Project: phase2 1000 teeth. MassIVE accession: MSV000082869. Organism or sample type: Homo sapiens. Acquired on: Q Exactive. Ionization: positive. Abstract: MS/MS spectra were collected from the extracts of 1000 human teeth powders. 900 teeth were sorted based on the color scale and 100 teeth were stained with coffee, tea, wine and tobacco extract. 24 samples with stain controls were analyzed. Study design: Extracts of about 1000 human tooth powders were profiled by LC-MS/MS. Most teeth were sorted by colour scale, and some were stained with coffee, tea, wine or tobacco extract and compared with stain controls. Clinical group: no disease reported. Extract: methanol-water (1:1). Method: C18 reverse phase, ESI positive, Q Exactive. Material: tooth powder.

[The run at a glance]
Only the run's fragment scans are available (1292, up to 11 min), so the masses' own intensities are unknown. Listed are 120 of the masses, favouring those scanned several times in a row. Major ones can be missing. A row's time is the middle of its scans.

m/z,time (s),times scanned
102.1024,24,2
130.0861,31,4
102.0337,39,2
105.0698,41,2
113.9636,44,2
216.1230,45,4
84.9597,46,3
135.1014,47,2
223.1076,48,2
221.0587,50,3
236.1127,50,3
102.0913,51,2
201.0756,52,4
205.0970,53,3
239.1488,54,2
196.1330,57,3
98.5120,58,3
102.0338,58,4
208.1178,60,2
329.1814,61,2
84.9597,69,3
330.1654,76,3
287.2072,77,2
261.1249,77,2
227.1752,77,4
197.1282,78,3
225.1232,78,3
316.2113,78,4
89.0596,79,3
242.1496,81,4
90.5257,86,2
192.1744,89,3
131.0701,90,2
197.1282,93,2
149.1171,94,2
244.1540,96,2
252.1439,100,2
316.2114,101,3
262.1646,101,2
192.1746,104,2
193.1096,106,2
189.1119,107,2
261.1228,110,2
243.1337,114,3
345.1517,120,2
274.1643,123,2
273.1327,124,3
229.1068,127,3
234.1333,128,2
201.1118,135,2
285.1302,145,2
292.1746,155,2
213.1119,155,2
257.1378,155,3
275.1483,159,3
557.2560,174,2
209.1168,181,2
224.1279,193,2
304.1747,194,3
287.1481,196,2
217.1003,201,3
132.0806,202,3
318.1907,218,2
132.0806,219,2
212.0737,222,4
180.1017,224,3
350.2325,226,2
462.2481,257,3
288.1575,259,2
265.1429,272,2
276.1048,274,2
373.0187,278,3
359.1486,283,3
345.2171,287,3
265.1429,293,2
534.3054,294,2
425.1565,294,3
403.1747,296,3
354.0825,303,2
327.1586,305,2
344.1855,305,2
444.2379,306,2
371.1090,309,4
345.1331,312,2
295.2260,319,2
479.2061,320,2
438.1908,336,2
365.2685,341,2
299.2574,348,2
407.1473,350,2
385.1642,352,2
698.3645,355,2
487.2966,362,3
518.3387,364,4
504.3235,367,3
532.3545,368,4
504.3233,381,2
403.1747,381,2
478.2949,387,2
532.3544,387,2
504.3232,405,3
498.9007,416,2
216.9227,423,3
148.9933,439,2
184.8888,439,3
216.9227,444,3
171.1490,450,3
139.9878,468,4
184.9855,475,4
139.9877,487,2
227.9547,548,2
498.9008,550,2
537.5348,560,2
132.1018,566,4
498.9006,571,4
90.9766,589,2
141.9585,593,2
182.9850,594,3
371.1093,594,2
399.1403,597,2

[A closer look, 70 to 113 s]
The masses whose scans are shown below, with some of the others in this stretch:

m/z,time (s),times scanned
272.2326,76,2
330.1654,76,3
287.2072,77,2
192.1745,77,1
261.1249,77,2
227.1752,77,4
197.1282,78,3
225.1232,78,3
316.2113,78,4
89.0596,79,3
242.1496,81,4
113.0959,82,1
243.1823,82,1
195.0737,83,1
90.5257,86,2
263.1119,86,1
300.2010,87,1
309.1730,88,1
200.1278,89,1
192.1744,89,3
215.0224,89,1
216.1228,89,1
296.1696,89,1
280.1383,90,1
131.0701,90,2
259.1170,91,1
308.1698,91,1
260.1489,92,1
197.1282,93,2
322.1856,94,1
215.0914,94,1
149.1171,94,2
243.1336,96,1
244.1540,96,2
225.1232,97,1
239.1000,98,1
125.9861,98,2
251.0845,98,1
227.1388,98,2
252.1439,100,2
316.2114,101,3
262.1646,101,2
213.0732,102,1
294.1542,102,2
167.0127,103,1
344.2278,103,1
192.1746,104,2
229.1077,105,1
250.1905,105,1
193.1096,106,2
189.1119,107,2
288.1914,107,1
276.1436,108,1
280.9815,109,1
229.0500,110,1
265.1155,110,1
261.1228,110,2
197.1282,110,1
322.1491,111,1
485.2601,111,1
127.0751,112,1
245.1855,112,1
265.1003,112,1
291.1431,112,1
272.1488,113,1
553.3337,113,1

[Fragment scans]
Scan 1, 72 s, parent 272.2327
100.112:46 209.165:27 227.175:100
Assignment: Losses from the precursor: C2H7N to 227.175. Candidate ion formulas, none certain: C14H30N3O2+ 0.86. The first would be C14H29N3O2 as [M+H]+. If C14H30N3O2+: peaks explained: 227.175 C12H23N2O2+, 209.165 C12H21N2O+, 100.112 C6H14N+. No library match.

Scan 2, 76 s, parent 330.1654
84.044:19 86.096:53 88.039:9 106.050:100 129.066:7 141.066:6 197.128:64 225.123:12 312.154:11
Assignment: Composition C14H24N3O6+; not identified further. Class: Carboxylic acids and derivatives.
Assigned peaks:
84.044: C4H6NO+
86.096: C5H12N+
88.039: C3H6NO2+
106.050: C3H8NO3+
129.066: C5H9N2O2+
141.066: C6H9N2O2+
197.128: C10H17N2O2+
225.123: C11H17N2O3+
312.154: C14H22N3O5+ loss of H2O
Possible structures (probability):
Glu-Leu-Ser, CC(C)CC(NC(=O)C(N)CCC(=O)O)C(=O)NC(CO)C(=O)O as [M+H-H2O]+, p=12%
CC(C)CC(NC(=O)C1CCC(=O)N1)C(=O)NC(CO)C(=O)O as [M+H]+ (in silico), p=7%
Glu-Ile-Ser, CCC(C)C(NC(=O)C(N)CCC(=O)O)C(=O)NC(CO)C(=O)O as [M+H-H2O]+, p=4%
something else, p=77%

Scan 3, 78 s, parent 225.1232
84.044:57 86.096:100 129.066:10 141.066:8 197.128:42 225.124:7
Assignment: Composition C11H17N2O3+; not identified further. Class: Carboxylic acids and derivatives.
Assigned peaks:
84.044: C4H6NO+
86.096: C5H12N+
129.066: C5H9N2O2+ loss of C6H8O
141.066: C6H9N2O2+ loss of C5H8O
197.128: C10H17N2O2+ loss of CO
225.124: C11H17N2O3+ precursor

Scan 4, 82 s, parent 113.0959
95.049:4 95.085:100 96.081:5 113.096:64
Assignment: Ion C7H13O+, likely [M+H]+ of C7H12O; structure open.
Assigned peaks:
95.085: C7H11+ loss of H2O
113.096: C7H13O+ precursor
Possible structures for C7H12O [M+H]+ (probability):
2-methylcyclohexanone, CC1CCCCC1=O, p=54%
4-Heptenal, CCC=CCCC=O, p=5%
5-Methyl-5-hexen-2-one, C=C(C)CCC(C)=O, p=5%
5-Hepten-2-one, CC=CCCC(C)=O, p=5%
4-methylcyclohexanone, CC1CCC(=O)CC1, p=4%
something else, p=27%

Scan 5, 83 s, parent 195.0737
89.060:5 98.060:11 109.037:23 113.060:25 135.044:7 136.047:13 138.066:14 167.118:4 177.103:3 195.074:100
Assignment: Tentative composition C7H12N2NaO3+. This ion alone may not settle the call.
Assigned peaks:
89.060: C4H9O2+
98.060: C5H8NO+ loss of C2H4NNaO2
109.037: C3H6N2NaO+ loss of C4H6O2
113.060: C6H9O2+ loss of CH3N2NaO
195.074: C7H12N2NaO3+ precursor

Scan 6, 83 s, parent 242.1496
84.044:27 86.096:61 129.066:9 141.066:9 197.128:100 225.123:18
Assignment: [M+H]+ of C11H19N3O3; a weak lead is CC(C)CC1NC(=O)C(CCC(N)=O)NC1=O or something close to it.
Assigned peaks:
84.044: C4H6NO+
86.096: C5H12N+
129.066: C5H9N2O2+
141.066: C6H9N2O2+
197.128: C10H17N2O2+ loss of CH3NO
225.123: C11H17N2O3+ loss of NH3

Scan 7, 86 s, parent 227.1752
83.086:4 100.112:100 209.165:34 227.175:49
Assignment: Composition C12H23N2O2+; not identified further.
Assigned peaks:
100.112: C6H14N+
209.165: C12H21N2O+ loss of H2O
227.175: C12H23N2O2+ precursor

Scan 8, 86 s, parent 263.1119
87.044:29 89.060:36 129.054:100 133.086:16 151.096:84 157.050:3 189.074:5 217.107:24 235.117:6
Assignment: Composition C11H19O7+; not identified further.
Assigned peaks:
87.044: C4H7O2+
89.060: C4H9O2+
129.054: C6H9O3+
133.086: C6H13O3+
151.096: C6H15O4+
217.107: C10H17O5+ loss of CH2O2
235.117: C10H19O6+ loss of CO

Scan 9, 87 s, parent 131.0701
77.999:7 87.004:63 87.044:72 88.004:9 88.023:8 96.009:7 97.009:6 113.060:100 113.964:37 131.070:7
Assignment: Ion C6H11O3+, likely [M+H]+ of C6H10O3; structure open.
Assigned peaks:
87.044: C4H7O2+ loss of C2H4O
113.060: C6H9O2+ loss of H2O
131.070: C6H11O3+ precursor
Possible structures for C6H10O3 [M+H]+ (probability):
(Hydroxyethyl)methacrylate, C=C(C)C(=O)OCCO, p=44%
something else, p=56%

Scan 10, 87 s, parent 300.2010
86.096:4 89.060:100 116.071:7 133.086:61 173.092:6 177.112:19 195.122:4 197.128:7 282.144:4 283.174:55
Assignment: Hexaethylene glycol, OCCOCCOCCOCCOCCOCCO; C12H26O7, [M+NH4]+. No standard was run.
Assigned peaks:
89.060: C4H9O2+ (*CCOCCO)
133.086: C6H13O3+ (*CCOCCOCCO)
283.174: C12H27O7+ loss of NH3
Possible structures for C12H26O7 [M+NH4]+ (probability):
Hexaethylene glycol, OCCOCCOCCOCCOCCOCCO, p=93%
something else, p=7%

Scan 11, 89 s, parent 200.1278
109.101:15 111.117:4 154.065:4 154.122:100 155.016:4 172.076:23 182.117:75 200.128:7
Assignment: Composition C10H18NO3+; not identified further.
Assigned peaks:
109.101: C8H13+ loss of C2H5NO3
154.122: C9H16NO+ loss of CH2O2
182.117: C10H16NO2+ loss of H2O
200.128: C10H18NO3+ precursor

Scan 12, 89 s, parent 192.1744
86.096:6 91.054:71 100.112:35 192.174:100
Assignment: [M]+ of C13H22N; a weak lead is Benzyl-triethylammonium, CC[N+](CC)(CC)Cc1ccccc1 or something close to it.
Assigned peaks:
86.096: C5H12N+
91.054: C7H7+
100.112: C6H14N+ loss of C7H8
192.174: C13H22N+ precursor
Possible structures for C13H22N [M]+ (probability):
Benzyl-triethylammonium, CC[N+](CC)(CC)Cc1ccccc1, p=47%
something else, p=53%

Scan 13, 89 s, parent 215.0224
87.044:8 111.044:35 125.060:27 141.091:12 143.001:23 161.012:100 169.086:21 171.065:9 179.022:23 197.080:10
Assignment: Low-mass fragments fit 111.044 C6H7O2+, 87.044 C4H7O2+. No formula scored well. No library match.

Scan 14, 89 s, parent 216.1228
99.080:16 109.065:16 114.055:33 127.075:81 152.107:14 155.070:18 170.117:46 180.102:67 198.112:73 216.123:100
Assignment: Composition C10H18NO4+; not identified further.
Assigned peaks:
99.080: C6H11O+
109.065: C7H9O+
114.055: C5H8NO2+
127.075: C7H11O2+ loss of C3H7NO2
152.107: C9H14NO+ loss of CH2O2 + H2O
155.070: C8H11O3+ loss of C2H7NO
170.117: C9H16NO2+ loss of CH2O2
180.102: C10H14NO2+ loss of 2 H2O
198.112: C10H16NO3+ loss of H2O
216.123: C10H18NO4+ precursor

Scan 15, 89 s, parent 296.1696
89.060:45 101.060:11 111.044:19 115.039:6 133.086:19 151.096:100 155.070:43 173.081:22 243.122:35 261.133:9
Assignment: Ion C12H26NO7+, likely [M+NH4]+ of C12H22O7; structure open.
Assigned peaks:
89.060: C4H9O2+
101.060: C5H9O2+
111.044: C6H7O2+
115.039: C5H7O3+
133.086: C6H13O3+
151.096: C6H15O4+
155.070: C8H11O3+
243.122: C12H19O5+ loss of 2 H2O + NH3
261.133: C12H21O6+ loss of H2O + NH3

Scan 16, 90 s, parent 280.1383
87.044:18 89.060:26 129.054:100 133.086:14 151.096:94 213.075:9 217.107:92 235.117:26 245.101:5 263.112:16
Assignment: Tentative composition C11H22NO7+.
Assigned peaks:
87.044: C4H7O2+
89.060: C4H9O2+
129.054: C6H9O3+
133.086: C6H13O3+
151.096: C6H15O4+
213.075: C10H13O5+
217.107: C10H17O5+ loss of CH5NO2
235.117: C10H19O6+ loss of CH3NO
245.101: C11H17O6+ loss of H2O + NH3
263.112: C11H19O7+ loss of NH3

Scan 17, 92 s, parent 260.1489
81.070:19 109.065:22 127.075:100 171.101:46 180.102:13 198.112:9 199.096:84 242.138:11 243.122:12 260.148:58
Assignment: Composition C12H22NO5+; not identified further.
Assigned peaks:
81.070: C6H9+
109.065: C7H9O+
127.075: C7H11O2+
171.101: C9H15O3+ loss of C3H7NO2
180.102: C10H14NO2+
198.112: C10H16NO3+ loss of C2H6O2
199.096: C10H15O4+ loss of C2H7NO
242.138: C12H20NO4+ loss of H2O
243.122: C12H19O5+ loss of NH3
260.148: C12H22NO5+ precursor

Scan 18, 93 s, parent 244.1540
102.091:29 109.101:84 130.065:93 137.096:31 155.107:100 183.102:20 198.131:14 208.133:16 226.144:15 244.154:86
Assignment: Composition C12H22NO4+; not identified further.
Assigned peaks:
102.091: C5H12NO+
109.101: C8H13+
130.065: C9H8N+
137.096: C9H13O+
155.107: C9H15O2+ loss of C3H7NO2
183.102: C10H15O3+ loss of C2H7NO
208.133: C12H18NO2+ loss of 2 H2O
226.144: C12H20NO3+ loss of H2O
244.154: C12H22NO4+ precursor

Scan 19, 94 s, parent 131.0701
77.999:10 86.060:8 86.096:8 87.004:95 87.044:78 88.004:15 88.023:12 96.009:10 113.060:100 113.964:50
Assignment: Ion C6H11O3+, likely [M+H]+ of C6H10O3; structure open. Much of the strong signal is not assigned to this ion.

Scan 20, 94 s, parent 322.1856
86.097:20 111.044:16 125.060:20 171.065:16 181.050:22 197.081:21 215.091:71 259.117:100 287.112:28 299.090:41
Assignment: Composition C14H28NO7+; not identified further. A better scan would help confirm this.

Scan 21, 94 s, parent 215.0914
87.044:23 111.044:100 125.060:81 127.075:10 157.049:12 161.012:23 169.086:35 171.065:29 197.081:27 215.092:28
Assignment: Composition C10H15O5+; not identified further.
Assigned peaks:
87.044: C4H7O2+
111.044: C6H7O2+
125.060: C7H9O2+ loss of C3H6O3
127.075: C7H11O2+ loss of C3H4O3
157.049: C7H9O4+ loss of C3H6O
169.086: C9H13O3+ loss of CH2O2
171.065: C8H11O4+ loss of C2H4O
197.081: C10H13O4+ loss of H2O
215.092: C10H15O5+ precursor

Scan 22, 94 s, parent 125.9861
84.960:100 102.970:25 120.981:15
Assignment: Reads as calcium adduct ion (CaC3H4NO2+).

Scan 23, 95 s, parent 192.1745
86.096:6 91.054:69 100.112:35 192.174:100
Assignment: [M]+ of C13H22N; a weak lead is Benzyl-triethylammonium, CC[N+](CC)(CC)Cc1ccccc1 or something close to it.
Assigned peaks:
86.096: C5H12N+
91.054: C7H7+
100.112: C6H14N+ loss of C7H8
192.174: C13H22N+ precursor
Possible structures for C13H22N [M]+ (probability):
Benzyl-triethylammonium, CC[N+](CC)(CC)Cc1ccccc1, p=47%
something else, p=53%

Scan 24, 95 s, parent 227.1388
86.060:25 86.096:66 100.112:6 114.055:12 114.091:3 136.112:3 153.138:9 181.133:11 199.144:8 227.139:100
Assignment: Ion C11H19N2O3+, likely [M+H]+ of C11H18N2O3; structure open. Class: Carboxylic acids and derivatives.
Assigned peaks:
86.060: C4H8NO+
86.096: C5H12N+
100.112: C6H14N+
114.055: C5H8NO2+
114.091: C6H12NO+
136.112: C9H14N+ loss of C2H5NO3
153.138: C9H17N2+ loss of C2H2O3
181.133: C10H17N2O+ loss of CH2O2
199.144: C10H19N2O2+ loss of CO
227.139: C11H19N2O3+ precursor
Possible structures for C11H18N2O3 [M+H]+ (probability):
CC(C)CC1NC(=O)C2C(O)CCN2C1=O, p=27%
cyclo(L-Leu-L-4-Hyp), CC(C)CC1NC(=O)C2CC(O)CN2C1=O, p=12%
cyclo(2-Hydroxy-Pro-Leu), CC(C)CC1NC(=O)C2(O)CCCN2C1=O, p=9%
CCC(C)C1NC(=O)C2C(O)CCN2C1=O, p=6%
CC(C)CC1N=C(O)C2CCC(O)N2C1=O, p=6%
something else, p=40%

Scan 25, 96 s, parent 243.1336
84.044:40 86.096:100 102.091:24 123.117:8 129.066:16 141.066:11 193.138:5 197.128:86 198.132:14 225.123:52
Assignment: Ion C11H19N2O4+, likely [M+H]+ of C11H18N2O4; structure open.
Assigned peaks:
84.044: C4H6NO+
86.096: C5H12N+
102.091: C5H12NO+
123.117: C9H15+
129.066: C5H9N2O2+
141.066: C6H9N2O2+
197.128: C10H17N2O2+ loss of CH2O2
225.123: C11H17N2O3+ loss of H2O
Possible structures for C11H18N2O4 [M+H]+ (probability):
3-(5-butan-2-yl-3,6-dioxopiperazin-2-yl)propanoic acid, CCC(C)C1NC(=O)C(CCC(=O)O)NC1=O, p=7%
PyroglutamylIsoleucine, CCC(C)C(NC(=O)C1CCC(=O)N1)C(=O)O, p=6%
Pyroglutamylleucine, CC(C)CC(NC(=O)C1CCC(=O)N1)C(=O)O, p=5%
something else, p=82%

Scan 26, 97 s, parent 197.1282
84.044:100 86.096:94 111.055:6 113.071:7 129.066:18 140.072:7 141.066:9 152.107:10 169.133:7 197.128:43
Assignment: Composition C10H17N2O2+; not identified further.
Assigned peaks:
84.044: C4H6NO+
86.096: C5H12N+
111.055: C5H7N2O+ loss of C5H10O
113.071: C5H9N2O+ loss of C5H8O
129.066: C5H9N2O2+ loss of C5H8
141.066: C6H9N2O2+ loss of C4H8
152.107: C9H14NO+ loss of CH3NO
169.133: C9H17N2O+ loss of CO
197.128: C10H17N2O2+ precursor

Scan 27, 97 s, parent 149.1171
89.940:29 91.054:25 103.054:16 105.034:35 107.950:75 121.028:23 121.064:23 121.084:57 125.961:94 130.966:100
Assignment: Composition C7H17O3+; not identified further. A better scan would help confirm this.

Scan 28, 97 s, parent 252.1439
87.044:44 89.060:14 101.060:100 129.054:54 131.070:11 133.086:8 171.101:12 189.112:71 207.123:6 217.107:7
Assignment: Ion C10H22NO6+, likely [M+NH4]+ of C10H18O6; structure open.
Assigned peaks:
87.044: C4H7O2+
89.060: C4H9O2+
101.060: C5H9O2+
129.054: C6H9O3+
131.070: C6H11O3+
133.086: C6H13O3+
171.101: C9H15O3+
189.112: C9H17O4+ loss of CH5NO2
207.123: C9H19O5+ loss of CH3NO
217.107: C10H17O5+ loss of H2O + NH3

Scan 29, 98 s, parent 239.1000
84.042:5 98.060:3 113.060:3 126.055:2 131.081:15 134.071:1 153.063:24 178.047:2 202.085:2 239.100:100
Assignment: Ion C9H16N2NaO4+, likely [M+Na]+ of C9H16N2O4; structure open.
Assigned peaks:
84.042: C2H7NNaO+
98.060: C5H8NO+
113.060: C6H9O2+
126.055: C6H8NO2+
131.081: C5H11N2O2+
153.063: C5H10N2NaO2+ loss of C4H6O2
178.047: C7H9NNaO3+ loss of C2H7NO
239.100: C9H16N2NaO4+ precursor
Possible structures for C9H16N2O4 [M+Na]+ (probability):
H-thr-pro-oh, CC(O)C(N)C(=O)N1CCCC1C(=O)O, p=12%
something else, p=88%

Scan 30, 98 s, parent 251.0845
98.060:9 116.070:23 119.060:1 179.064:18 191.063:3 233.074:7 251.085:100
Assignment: Ion C12H15N2O2S+, likely [M+H]+ of C12H14N2O2S; structure open.
Assigned peaks:
98.060: C5H8NO+
116.070: C5H10NO2+
179.064: C9H11N2S+ loss of C3H4O2
191.063: C10H11N2S+ loss of C2H4O2
233.074: C12H13N2OS+ loss of H2O
251.085: C12H15N2O2S+ precursor
Possible structures for C12H14N2O2S [M+H]+ (probability):
O=C(O)CCN1CCSC1=Nc1ccccc1 (in silico), p=21%
something else, p=79%

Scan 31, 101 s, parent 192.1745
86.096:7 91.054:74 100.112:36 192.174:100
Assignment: [M]+ of C13H22N; a weak lead is Benzyl-triethylammonium, CC[N+](CC)(CC)Cc1ccccc1 or something close to it.
Assigned peaks:
86.096: C5H12N+
91.054: C7H7+
100.112: C6H14N+ loss of C7H8
192.174: C13H22N+ precursor
Possible structures for C13H22N [M]+ (probability):
Benzyl-triethylammonium, CC[N+](CC)(CC)Cc1ccccc1, p=47%
something else, p=53%

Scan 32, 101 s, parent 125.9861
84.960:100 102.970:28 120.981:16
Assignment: Reads as calcium adduct ion (CaC3H4NO2+).

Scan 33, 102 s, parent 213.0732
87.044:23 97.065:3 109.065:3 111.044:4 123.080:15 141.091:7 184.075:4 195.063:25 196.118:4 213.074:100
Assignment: Ion C8H14NaO5+, likely [M+Na]+ of C8H14O5; structure open. A better scan would help confirm this.
Assigned peaks:
87.044: C4H7O2+
97.065: C6H9O+
109.065: C7H9O+
111.044: C6H7O2+
195.063: C8H12NaO4+ loss of H2O
213.074: C8H14NaO5+ precursor

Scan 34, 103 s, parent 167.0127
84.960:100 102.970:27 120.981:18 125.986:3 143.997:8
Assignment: Likely inorganic or metal-containing ion.

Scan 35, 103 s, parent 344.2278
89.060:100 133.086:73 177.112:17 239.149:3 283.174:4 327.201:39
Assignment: heptaethylene glycol, OCCOCCOCCOCCOCCOCCOCCO; C14H30O8, [M+NH4]+. No standard was run.
Assigned peaks:
89.060: C4H9O2+ (*CCOCCO)
133.086: C6H13O3+ (*CCOCCOCCO)
177.112: C8H17O4+ (*CCOCCOCCOCCO)
327.201: C14H31O8+ loss of NH3
Possible structures for C14H30O8 [M+NH4]+ (probability):
heptaethylene glycol, OCCOCCOCCOCCOCCOCCOCCO, p=96%
something else, p=4%

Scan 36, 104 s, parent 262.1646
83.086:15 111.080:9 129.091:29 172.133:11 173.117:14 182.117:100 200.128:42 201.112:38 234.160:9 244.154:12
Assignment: Ion C12H24NO5+, likely [M+H]+ of C12H23NO5; structure open.
Assigned peaks:
83.086: C6H11+
111.080: C7H11O+
129.091: C7H13O2+
172.133: C9H18NO2+ loss of C3H6O3
173.117: C9H17O3+ loss of C3H7NO2
182.117: C10H16NO2+
200.128: C10H18NO3+ loss of C2H6O2
201.112: C10H17O4+ loss of C2H7NO
244.154: C12H22NO4+ loss of H2O

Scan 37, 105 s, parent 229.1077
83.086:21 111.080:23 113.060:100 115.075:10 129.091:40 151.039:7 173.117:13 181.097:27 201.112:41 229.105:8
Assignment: Composition C11H17O5+; not identified further.
Assigned peaks:
83.086: C6H11+
111.080: C7H11O+
113.060: C6H9O2+
115.075: C6H11O2+
129.091: C7H13O2+
151.039: C8H7O3+
173.117: C9H17O3+ loss of C2O2
201.112: C10H17O4+ loss of CO
229.105: C11H17O5+ precursor

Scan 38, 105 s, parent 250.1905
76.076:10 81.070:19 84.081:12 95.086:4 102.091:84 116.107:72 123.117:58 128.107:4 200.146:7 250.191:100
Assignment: Low-mass fragments fit 123.117 C9H15+, 116.107 C6H14NO+, 102.091 C5H12NO+, 84.081 C5H10N+, 81.070 C6H9+, 76.076 C3H10NO+. Candidate ion formulas, none certain: C14H24N3O+ 0.32. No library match.

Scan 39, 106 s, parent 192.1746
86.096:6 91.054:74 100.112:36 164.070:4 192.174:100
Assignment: [M]+ of C13H22N; a weak lead is Benzyl-triethylammonium, CC[N+](CC)(CC)Cc1ccccc1 or something close to it.
Assigned peaks:
86.096: C5H12N+
91.054: C7H7+
100.112: C6H14N+ loss of C7H8
192.174: C13H22N+ precursor
Possible structures for C13H22N [M]+ (probability):
Benzyl-triethylammonium, CC[N+](CC)(CC)Cc1ccccc1, p=47%
something else, p=53%

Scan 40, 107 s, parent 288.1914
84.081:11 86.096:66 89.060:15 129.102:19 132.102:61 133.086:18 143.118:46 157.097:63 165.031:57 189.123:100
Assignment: Ion C13H26N3O4+, likely [M+H]+ of C13H25N3O4; structure open. Class: Polypeptides.
Assigned peaks:
84.081: C5H10N+
86.096: C5H12N+
89.060: C4H9O2+
129.102: C6H13N2O+
132.102: C6H14NO2+
133.086: C6H13O3+
143.118: C7H15N2O+
157.097: C7H13N2O2+
189.123: C8H17N2O3+ loss of C5H9NO
Possible structures for C13H25N3O4 [M+H]+ (probability):
Val-Gly-Leu, CC(C)CC(NC(=O)CNC(=O)C(N)C(C)C)C(=O)O, p=23%
Val-Gly-Ile, CCC(C)C(NC(=O)CNC(=O)C(N)C(C)C)C(=O)O, p=16%
something else, p=61%

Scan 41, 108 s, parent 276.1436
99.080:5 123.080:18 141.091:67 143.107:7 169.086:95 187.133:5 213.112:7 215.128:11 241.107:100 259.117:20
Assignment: Composition C12H22NO6+; not identified further.
Assigned peaks:
99.080: C6H11O+
123.080: C8H11O+
141.091: C8H13O2+
143.107: C8H15O2+
169.086: C9H13O3+
187.133: C10H19O3+ loss of C2H3NO3
213.112: C11H17O4+ loss of CH5NO2
215.128: C11H19O4+ loss of CH3NO2
241.107: C12H17O5+ loss of H2O + NH3
259.117: C12H19O6+ loss of NH3

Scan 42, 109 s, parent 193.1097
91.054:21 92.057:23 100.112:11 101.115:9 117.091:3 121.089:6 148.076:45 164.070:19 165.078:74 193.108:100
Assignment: Losses from the precursor: C2H4 to 165.078. Low-mass fragments fit 100.112 C6H14N+. No formula scored well. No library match.

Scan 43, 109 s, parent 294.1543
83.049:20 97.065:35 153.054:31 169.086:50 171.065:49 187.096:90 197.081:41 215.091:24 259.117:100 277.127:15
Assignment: Ion C12H24NO7+, likely [M+NH4]+ of C12H20O7; structure open.
Assigned peaks:
83.049: C5H7O+
97.065: C6H9O+
153.054: C8H9O3+
169.086: C9H13O3+
187.096: C9H15O4+
197.081: C10H13O4+
215.091: C10H15O5+
259.117: C12H19O6+ loss of H2O + NH3
277.127: C12H21O7+ loss of NH3

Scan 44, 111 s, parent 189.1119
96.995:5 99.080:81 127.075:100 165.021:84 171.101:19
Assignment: Ion C9H17O4+, likely [M+H]+ of C9H16O4; structure open.
Assigned peaks:
99.080: C6H11O+ loss of C3H6O3
127.075: C7H11O2+ loss of C2H6O2
171.101: C9H15O3+ loss of H2O

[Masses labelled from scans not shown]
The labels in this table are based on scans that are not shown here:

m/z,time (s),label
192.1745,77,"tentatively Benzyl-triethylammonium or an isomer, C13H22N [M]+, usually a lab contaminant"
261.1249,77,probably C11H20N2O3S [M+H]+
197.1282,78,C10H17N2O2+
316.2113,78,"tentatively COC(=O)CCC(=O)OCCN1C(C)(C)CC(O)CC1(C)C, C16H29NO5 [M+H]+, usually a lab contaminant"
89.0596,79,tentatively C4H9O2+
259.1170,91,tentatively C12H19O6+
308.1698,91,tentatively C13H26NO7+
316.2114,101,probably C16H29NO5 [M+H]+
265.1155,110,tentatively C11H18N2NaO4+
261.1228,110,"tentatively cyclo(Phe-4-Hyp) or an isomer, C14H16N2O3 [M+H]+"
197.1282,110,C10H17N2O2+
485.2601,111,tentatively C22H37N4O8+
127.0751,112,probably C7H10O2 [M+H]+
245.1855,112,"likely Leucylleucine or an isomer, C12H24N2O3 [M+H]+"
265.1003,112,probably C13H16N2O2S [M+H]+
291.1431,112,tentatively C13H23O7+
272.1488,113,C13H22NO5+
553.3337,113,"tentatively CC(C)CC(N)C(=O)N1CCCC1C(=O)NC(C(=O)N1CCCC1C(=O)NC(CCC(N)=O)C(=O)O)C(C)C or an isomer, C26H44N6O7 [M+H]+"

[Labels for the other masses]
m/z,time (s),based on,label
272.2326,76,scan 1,unknown
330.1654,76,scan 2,C14H24N3O6+
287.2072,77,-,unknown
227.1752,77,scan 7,C12H23N2O2+
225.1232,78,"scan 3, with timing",probably [M+H-NH3]+ of the molecule that gives 242.1496 (tentatively CC(C)CC1NC(=O)C(CCC(N)=O)NC1=O or an isomer)
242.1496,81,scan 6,"tentatively CC(C)CC1NC(=O)C(CCC(N)=O)NC1=O or an isomer, C11H19N3O3 [M+H]+"
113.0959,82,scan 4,probably C7H12O [M+H]+
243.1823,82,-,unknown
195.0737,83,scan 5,tentatively C7H12N2NaO3+
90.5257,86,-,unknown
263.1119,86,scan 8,C11H19O7+
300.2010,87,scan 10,"Hexaethylene glycol, C12H26O7 [M+NH4]+, usually a lab contaminant"
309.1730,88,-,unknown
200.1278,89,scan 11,C10H18NO3+
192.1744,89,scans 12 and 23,"tentatively Benzyl-triethylammonium or an isomer, C13H22N [M]+, usually a lab contaminant"
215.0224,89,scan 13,unknown
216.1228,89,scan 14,C10H18NO4+
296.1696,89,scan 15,probably C12H22O7 [M+NH4]+
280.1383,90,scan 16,tentatively C11H22NO7+
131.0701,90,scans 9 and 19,probably C6H10O3 [M+H]+
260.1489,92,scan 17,C12H22NO5+
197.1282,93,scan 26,C10H17N2O2+
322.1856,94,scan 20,probably C14H28NO7+
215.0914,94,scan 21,C10H15O5+
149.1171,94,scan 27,probably C7H17O3+
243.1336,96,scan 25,probably C11H18N2O4 [M+H]+
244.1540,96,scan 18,C12H22NO4+
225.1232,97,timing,probably [M+H-H2O]+ of the molecule that gives 243.1336 (C11H18N2O4)
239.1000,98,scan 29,probably C9H16N2O4 [M+Na]+
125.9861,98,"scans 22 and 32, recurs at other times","probably a calcium adduct ion (perhaps background, or a peak's tail)"
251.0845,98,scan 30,probably C12H14N2O2S [M+H]+
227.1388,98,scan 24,probably C11H18N2O3 [M+H]+
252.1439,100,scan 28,probably C10H18O6 [M+NH4]+
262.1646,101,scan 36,probably C12H23NO5 [M+H]+
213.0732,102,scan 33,probably C8H14O5 [M+Na]+
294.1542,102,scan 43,probably C12H20O7 [M+NH4]+
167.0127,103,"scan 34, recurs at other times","probably an inorganic or metal-containing ion (perhaps background, or a peak's tail)"
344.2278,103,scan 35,"heptaethylene glycol, C14H30O8 [M+NH4]+, usually a lab contaminant"
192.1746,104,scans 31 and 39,"tentatively Benzyl-triethylammonium or an isomer, C13H22N [M]+, usually a lab contaminant"
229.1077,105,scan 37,C11H17O5+
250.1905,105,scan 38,unknown
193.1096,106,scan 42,unknown
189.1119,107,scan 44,probably C9H16O4 [M+H]+
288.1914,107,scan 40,probably C13H25N3O4 [M+H]+
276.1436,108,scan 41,C12H22NO6+
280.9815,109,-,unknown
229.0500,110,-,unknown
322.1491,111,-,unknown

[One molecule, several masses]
- At 81 s, 2 masses probably come from one molecule, tentatively CC(C)CC1NC(=O)C(CCC(N)=O)NC1=O or an isomer (C11H19N3O3): 242.1496 [M+H]+ and 225.1232 [M+H-NH3]+.
- At 96 s, 2 masses probably come from one molecule, C11H18N2O4: 243.1336 [M+H]+ and 225.1232 [M+H-H2O]+.